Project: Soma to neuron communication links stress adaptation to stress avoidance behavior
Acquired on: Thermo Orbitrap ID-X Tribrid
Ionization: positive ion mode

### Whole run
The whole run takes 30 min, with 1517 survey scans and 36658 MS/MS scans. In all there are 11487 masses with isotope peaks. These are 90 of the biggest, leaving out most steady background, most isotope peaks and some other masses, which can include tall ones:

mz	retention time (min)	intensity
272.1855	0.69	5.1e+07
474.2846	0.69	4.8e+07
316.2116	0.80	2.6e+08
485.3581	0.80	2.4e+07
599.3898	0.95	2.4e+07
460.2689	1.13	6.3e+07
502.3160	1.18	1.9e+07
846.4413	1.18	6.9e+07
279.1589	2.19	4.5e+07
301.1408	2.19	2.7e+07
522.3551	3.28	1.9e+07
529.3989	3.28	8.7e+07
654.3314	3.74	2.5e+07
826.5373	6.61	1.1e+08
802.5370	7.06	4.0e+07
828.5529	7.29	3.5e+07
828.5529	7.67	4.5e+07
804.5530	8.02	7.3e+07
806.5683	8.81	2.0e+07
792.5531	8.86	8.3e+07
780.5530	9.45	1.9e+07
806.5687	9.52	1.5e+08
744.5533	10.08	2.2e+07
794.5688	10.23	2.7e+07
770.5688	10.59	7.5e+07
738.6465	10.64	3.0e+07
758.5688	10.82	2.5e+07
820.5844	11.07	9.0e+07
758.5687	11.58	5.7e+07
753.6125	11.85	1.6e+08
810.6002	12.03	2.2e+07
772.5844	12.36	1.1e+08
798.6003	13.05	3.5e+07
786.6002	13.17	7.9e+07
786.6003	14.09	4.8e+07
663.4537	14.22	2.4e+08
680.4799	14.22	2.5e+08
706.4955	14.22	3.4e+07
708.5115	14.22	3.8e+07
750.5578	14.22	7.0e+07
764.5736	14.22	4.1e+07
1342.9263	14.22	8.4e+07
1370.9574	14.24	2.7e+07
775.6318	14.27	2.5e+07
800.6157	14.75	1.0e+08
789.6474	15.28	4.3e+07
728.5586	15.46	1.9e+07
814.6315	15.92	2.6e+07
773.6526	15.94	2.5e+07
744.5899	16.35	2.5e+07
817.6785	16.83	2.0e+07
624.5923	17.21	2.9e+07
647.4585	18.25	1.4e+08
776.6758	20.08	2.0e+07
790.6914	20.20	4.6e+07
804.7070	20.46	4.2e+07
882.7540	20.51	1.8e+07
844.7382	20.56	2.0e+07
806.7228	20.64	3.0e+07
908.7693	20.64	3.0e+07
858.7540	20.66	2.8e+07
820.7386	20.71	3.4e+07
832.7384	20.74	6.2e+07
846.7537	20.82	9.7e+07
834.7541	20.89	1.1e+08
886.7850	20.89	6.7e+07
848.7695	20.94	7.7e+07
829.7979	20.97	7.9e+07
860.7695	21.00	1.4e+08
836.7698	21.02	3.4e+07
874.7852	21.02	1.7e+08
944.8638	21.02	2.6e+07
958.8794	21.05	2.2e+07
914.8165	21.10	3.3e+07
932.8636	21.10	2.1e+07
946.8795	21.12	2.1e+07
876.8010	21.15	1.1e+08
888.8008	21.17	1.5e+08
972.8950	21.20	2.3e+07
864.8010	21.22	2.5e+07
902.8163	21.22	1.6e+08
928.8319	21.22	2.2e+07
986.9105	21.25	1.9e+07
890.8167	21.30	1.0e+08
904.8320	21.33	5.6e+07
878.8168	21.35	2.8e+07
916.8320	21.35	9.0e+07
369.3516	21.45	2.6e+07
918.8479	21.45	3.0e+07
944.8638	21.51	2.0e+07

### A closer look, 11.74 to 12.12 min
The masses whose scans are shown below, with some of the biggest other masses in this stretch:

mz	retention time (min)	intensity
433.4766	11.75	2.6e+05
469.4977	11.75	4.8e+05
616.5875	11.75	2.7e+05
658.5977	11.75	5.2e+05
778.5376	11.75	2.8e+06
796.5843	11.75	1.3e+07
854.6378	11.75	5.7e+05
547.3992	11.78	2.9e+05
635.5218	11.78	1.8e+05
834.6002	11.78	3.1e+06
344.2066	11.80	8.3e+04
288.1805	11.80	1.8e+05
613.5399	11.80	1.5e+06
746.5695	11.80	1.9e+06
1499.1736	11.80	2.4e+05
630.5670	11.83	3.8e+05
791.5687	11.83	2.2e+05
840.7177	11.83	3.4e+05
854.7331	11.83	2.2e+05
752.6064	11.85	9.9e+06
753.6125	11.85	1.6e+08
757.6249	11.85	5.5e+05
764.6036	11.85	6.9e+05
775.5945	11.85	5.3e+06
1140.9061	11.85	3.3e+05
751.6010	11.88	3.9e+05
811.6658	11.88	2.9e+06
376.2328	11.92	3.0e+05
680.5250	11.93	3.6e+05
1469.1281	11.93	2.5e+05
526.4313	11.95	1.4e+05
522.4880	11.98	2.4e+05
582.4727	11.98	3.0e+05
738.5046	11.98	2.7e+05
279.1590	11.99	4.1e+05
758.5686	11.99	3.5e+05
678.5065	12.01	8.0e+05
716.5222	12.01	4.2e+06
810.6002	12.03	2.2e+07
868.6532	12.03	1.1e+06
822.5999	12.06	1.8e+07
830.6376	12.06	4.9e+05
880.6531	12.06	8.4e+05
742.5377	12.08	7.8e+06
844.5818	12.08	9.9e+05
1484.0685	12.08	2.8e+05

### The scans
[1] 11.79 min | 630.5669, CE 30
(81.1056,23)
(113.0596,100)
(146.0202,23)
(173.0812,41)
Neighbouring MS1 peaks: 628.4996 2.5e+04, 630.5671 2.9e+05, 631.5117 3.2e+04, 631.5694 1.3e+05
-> Ion C37H76NO6+, likely [M+NH4]+ of C37H72O6; structure open. A better scan would help confirm this. Confidence 0.75.
Fragment ions: m/z 113.0596 C6H9O2+; m/z 173.0812 C8H13O4+

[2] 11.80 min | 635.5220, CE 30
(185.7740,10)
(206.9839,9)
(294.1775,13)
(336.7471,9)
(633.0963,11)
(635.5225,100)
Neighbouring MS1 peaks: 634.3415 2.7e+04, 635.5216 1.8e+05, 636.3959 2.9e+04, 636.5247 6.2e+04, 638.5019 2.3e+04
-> Best ion formula, uncertain: C37H72NaO6+. This ion alone may not settle the call.

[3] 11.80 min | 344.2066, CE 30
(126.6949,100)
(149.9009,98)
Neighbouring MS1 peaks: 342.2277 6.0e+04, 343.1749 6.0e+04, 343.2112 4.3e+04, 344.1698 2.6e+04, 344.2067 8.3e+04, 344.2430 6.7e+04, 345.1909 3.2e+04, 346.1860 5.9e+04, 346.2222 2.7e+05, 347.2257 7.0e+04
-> Best ion formula, uncertain: C17H30NO6+. This ion alone may not settle the call. Much of the strong signal is not assigned to this ion. The spectrum may be mixed.

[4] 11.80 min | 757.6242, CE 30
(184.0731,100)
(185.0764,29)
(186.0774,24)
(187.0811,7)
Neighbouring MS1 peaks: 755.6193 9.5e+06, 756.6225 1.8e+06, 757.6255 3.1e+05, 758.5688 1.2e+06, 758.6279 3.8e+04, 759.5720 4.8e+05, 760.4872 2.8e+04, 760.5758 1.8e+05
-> SM 38:2;O2, C43H85N2O6P, [M+H]+; sphingomyelin by its class-specific fragments.
Fragment ions: m/z 184.0731 C5H15NO4P+

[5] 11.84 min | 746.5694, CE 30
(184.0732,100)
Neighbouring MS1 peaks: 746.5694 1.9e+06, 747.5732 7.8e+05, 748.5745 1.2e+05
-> Ion C41H81NO8P+, likely [M+H]+ of C41H80NO8P; structure open. Confidence 0.96. Likely class: Glycerophospholipids.
Fragment ions: m/z 184.0732 C5H15NO4P+

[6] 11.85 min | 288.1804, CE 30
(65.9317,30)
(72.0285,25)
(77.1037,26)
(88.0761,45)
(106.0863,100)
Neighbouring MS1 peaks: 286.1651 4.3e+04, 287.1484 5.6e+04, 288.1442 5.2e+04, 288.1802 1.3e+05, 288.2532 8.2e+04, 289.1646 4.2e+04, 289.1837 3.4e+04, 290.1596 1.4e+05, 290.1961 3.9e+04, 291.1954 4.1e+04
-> Composition C14H26NO5+; not identified further. Confidence 0.91.
Fragment ions: m/z 88.0761 C4H10NO+; m/z 106.0863 C4H12NO2+

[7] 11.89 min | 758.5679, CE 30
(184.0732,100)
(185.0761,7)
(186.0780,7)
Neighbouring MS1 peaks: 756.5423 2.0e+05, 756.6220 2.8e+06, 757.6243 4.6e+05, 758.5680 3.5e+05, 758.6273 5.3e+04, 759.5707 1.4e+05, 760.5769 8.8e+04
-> Lipid: PC 34:2 (C42H80NO8P, [M+H]+).
Fragment ions: m/z 184.0732 C5H15NO4P+

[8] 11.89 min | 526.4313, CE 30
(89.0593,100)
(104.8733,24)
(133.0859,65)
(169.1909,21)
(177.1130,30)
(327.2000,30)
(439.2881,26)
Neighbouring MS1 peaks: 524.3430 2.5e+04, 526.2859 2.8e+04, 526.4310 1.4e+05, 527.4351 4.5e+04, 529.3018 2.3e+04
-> Ion C27H60NO8+, likely [M+NH4]+ of C27H56O8; structure open. Confidence 0.95. Likely class: Organooxygen compounds.
Fragment ions: m/z 327.2000 C14H31O8+
Ranked candidates for C27H56O8 [M+NH4]+: CCCCCCCCCCCCCOCCOCCOCCOCCOCCOCCOCCO (19%); CCCCCCCCCCCC(C)OCCOCCOCCOCCOCCOCCOCCO (in silico) (10%); something else (71%)

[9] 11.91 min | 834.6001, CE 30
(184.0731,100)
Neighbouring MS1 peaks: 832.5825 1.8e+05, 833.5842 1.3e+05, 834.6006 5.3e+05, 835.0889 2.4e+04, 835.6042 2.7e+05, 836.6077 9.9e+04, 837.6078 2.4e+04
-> Ion C48H85NO8P+, likely [M+H]+ of C48H84NO8P; structure open. Confidence 0.96. Likely class: Glycerophospholipids.
Fragment ions: m/z 184.0731 C5H15NO4P+

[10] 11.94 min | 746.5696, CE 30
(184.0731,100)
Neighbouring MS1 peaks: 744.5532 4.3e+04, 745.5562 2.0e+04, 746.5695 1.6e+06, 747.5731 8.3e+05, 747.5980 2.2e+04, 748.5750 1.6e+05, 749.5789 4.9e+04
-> Ion C41H81NO8P+, likely [M+H]+ of C41H80NO8P; structure open. Confidence 0.96. Likely class: Glycerophospholipids.
Fragment ions: m/z 184.0731 C5H15NO4P+

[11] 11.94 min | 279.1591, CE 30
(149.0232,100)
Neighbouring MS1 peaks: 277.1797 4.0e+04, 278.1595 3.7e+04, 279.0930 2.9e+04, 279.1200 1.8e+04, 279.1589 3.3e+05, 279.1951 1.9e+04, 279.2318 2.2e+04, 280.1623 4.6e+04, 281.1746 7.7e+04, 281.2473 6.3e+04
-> Composition C16H23O4+; not identified further. Confidence 0.95. Likely class: Benzene and substituted derivatives.
Fragment ions: m/z 149.0232 C8H5O3+
Ranked candidates for C16H22O4 [M+H]+: Dibutyl phthalate, CCCCOC(=O)c1ccccc1C(=O)OCCCC (26%); Diisobutyl phthalate, CC(C)COC(=O)c1ccccc1C(=O)OCC(C)C (5%); Octyl hydrogen phthalate, CCCCCCCCOC(=O)c1ccccc1C(=O)O (5%); something else (64%)

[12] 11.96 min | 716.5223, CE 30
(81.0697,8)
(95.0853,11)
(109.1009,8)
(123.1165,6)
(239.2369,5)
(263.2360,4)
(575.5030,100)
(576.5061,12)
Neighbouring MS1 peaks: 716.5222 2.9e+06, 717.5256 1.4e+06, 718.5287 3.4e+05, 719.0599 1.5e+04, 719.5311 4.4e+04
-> Composition C39H75NO8P+; not identified further. Confidence 1.00. Likely class: Glycerophospholipids.
Fragment ions: m/z 81.0697 C6H9+; m/z 95.0853 C7H11+; m/z 109.1009 C8H13+; m/z 123.1165 C9H15+; m/z 239.2369 C16H31O+; m/z 263.2360 C18H31O+; m/z 575.5030 C37H67O4+

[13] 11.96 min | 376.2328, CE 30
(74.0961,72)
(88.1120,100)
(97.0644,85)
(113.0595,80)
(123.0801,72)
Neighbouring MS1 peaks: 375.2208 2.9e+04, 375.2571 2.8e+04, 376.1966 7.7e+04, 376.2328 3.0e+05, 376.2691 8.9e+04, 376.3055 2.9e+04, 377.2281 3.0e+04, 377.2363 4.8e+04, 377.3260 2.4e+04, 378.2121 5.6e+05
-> Best ion formula, uncertain: C18H34NO7+. Confidence 0.86.
Fragment ions: m/z 74.0961 C4H12N+; m/z 88.1120 C5H14N+; m/z 97.0644 C6H9O+; m/z 113.0595 C6H9O2+; m/z 123.0801 C8H11O+

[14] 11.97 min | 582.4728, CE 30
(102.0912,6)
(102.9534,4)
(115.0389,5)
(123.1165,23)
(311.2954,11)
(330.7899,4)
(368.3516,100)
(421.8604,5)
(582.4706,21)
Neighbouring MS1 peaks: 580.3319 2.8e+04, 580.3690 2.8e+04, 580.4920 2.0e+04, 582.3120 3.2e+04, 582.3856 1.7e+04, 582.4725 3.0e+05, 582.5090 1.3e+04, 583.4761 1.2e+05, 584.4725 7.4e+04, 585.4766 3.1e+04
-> Composition C34H64NO6+; not identified further. Confidence 0.93.
Fragment ions: m/z 102.0912 C5H12NO+; m/z 115.0389 C5H7O3+; m/z 123.1165 C9H15+; m/z 368.3516 C23H46NO2+; m/z 582.4706 C34H64NO6+ (precursor)

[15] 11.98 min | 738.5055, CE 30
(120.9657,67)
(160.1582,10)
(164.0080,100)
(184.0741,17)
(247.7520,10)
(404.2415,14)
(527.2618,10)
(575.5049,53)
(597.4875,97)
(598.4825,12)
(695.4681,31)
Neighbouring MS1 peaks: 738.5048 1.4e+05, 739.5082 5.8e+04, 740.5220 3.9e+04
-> Composition C39H74NNaO8P+; not identified further. Confidence 0.95. Likely class: Glycerophospholipids.
Fragment ions: m/z 164.0080 C2H8NNaO4P+; m/z 404.2415 C23H34NO5+; m/z 598.4825 C38H64NO4+

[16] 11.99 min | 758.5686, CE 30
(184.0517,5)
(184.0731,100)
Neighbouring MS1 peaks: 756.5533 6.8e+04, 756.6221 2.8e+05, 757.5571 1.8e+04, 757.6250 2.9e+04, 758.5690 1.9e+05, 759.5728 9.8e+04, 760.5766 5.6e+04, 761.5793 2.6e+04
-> Lipid: PC 34:2 (C42H80NO8P, [M+H]+).
Fragment ions: m/z 184.0731 C5H15NO4P+

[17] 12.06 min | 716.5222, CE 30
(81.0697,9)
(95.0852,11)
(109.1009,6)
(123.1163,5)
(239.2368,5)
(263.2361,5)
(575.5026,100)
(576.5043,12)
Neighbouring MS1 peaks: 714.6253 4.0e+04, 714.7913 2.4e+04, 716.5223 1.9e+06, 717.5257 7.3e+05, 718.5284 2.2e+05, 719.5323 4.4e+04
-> phosphatidylethanolamine; PE 34:2; C39H74NO8P; [M+H]+.
Fragment ions: m/z 81.0697 C6H9+; m/z 95.0852 C7H11+; m/z 109.1009 C8H13+; m/z 123.1163 C9H15+; m/z 239.2368 C16H31O+; m/z 263.2361 C18H31O+; m/z 575.5026 C37H67O4+

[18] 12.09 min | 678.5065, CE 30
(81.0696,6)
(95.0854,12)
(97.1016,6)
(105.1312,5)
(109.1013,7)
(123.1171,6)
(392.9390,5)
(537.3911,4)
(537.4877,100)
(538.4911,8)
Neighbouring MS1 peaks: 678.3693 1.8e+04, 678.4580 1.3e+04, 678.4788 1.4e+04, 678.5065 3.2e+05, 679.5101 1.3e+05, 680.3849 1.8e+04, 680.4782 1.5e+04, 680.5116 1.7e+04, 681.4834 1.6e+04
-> PE 31:0, C36H72NO8P, [M+H]+; phosphatidylethanolamine by its class-specific fragments.
Fragment ions: m/z 81.0696 C6H9+; m/z 95.0854 C7H11+; m/z 97.1016 C7H13+; m/z 109.1013 C8H13+; m/z 123.1171 C9H15+; m/z 537.3911 C28H58O7P+; m/z 537.4877 C34H65O4+

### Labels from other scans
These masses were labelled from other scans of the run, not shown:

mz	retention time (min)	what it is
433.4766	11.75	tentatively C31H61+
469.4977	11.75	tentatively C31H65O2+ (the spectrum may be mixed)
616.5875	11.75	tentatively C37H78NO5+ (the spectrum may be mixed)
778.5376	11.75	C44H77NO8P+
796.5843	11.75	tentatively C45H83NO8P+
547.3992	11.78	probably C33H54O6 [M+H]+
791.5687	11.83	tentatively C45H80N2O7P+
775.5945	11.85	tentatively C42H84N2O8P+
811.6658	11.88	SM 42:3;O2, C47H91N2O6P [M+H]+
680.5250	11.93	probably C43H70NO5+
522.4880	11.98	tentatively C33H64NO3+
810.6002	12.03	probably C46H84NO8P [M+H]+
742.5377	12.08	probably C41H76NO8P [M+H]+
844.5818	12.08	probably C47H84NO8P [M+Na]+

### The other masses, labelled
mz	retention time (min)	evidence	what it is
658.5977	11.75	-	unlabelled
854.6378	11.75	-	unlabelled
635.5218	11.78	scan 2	tentatively C37H72NaO6+
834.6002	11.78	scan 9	probably C48H84NO8P [M+H]+
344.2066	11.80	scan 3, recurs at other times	tentatively C17H30NO6+ (the spectrum may be mixed) (perhaps background, or a peak's tail)
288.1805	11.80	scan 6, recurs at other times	C14H26NO5+ (perhaps background, or a peak's tail)
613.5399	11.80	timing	probably [M+H]+ of the molecule that gives 630.5670 (C37H72O6)
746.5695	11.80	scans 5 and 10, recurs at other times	probably C41H80NO8P [M+H]+ (perhaps background, or a peak's tail)
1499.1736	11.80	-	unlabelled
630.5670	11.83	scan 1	probably C37H72O6 [M+NH4]+
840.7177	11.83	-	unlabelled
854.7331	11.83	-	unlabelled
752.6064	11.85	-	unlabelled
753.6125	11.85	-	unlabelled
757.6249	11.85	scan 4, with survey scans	probably an isotope peak of 753.6125, and not the ion that its scan alone suggests
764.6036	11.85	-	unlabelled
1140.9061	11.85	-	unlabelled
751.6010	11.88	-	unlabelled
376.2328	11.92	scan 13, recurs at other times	tentatively C18H34NO7+ (perhaps background, or a peak's tail)
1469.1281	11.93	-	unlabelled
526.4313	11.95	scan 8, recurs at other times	probably C27H56O8 [M+NH4]+ (perhaps background, or a peak's tail)
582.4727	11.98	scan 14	C34H64NO6+
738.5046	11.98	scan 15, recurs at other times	C39H74NNaO8P+ (perhaps background, or a peak's tail)
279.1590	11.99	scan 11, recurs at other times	C16H23O4+ (perhaps background, or a peak's tail)
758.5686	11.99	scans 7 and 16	PC 34:2, C42H80NO8P [M+H]+
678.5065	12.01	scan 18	PE 31:0, C36H72NO8P [M+H]+
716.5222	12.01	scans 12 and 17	PE 34:2, C39H74NO8P [M+H]+
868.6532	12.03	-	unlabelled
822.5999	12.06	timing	probably [M+H]+ of the molecule that gives 844.5818 (C47H84NO8P)
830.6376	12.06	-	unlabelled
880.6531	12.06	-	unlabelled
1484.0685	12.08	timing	probably [2M+H]+ of the molecule that gives 742.5377 (C41H76NO8P)

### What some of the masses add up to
- At 11.83 min, 2 masses probably come from one molecule, C37H72O6: 630.5670 [M+NH4]+ and 613.5399 [M+H]+.
- At 12.08 min, 2 masses probably come from one molecule, C41H76NO8P: 742.5377 [M+H]+ and 1484.0685 [2M+H]+.
- At 12.08 min, 2 masses probably come from one molecule, C47H84NO8P: 844.5818 [M+Na]+ and 822.5999 [M+H]+.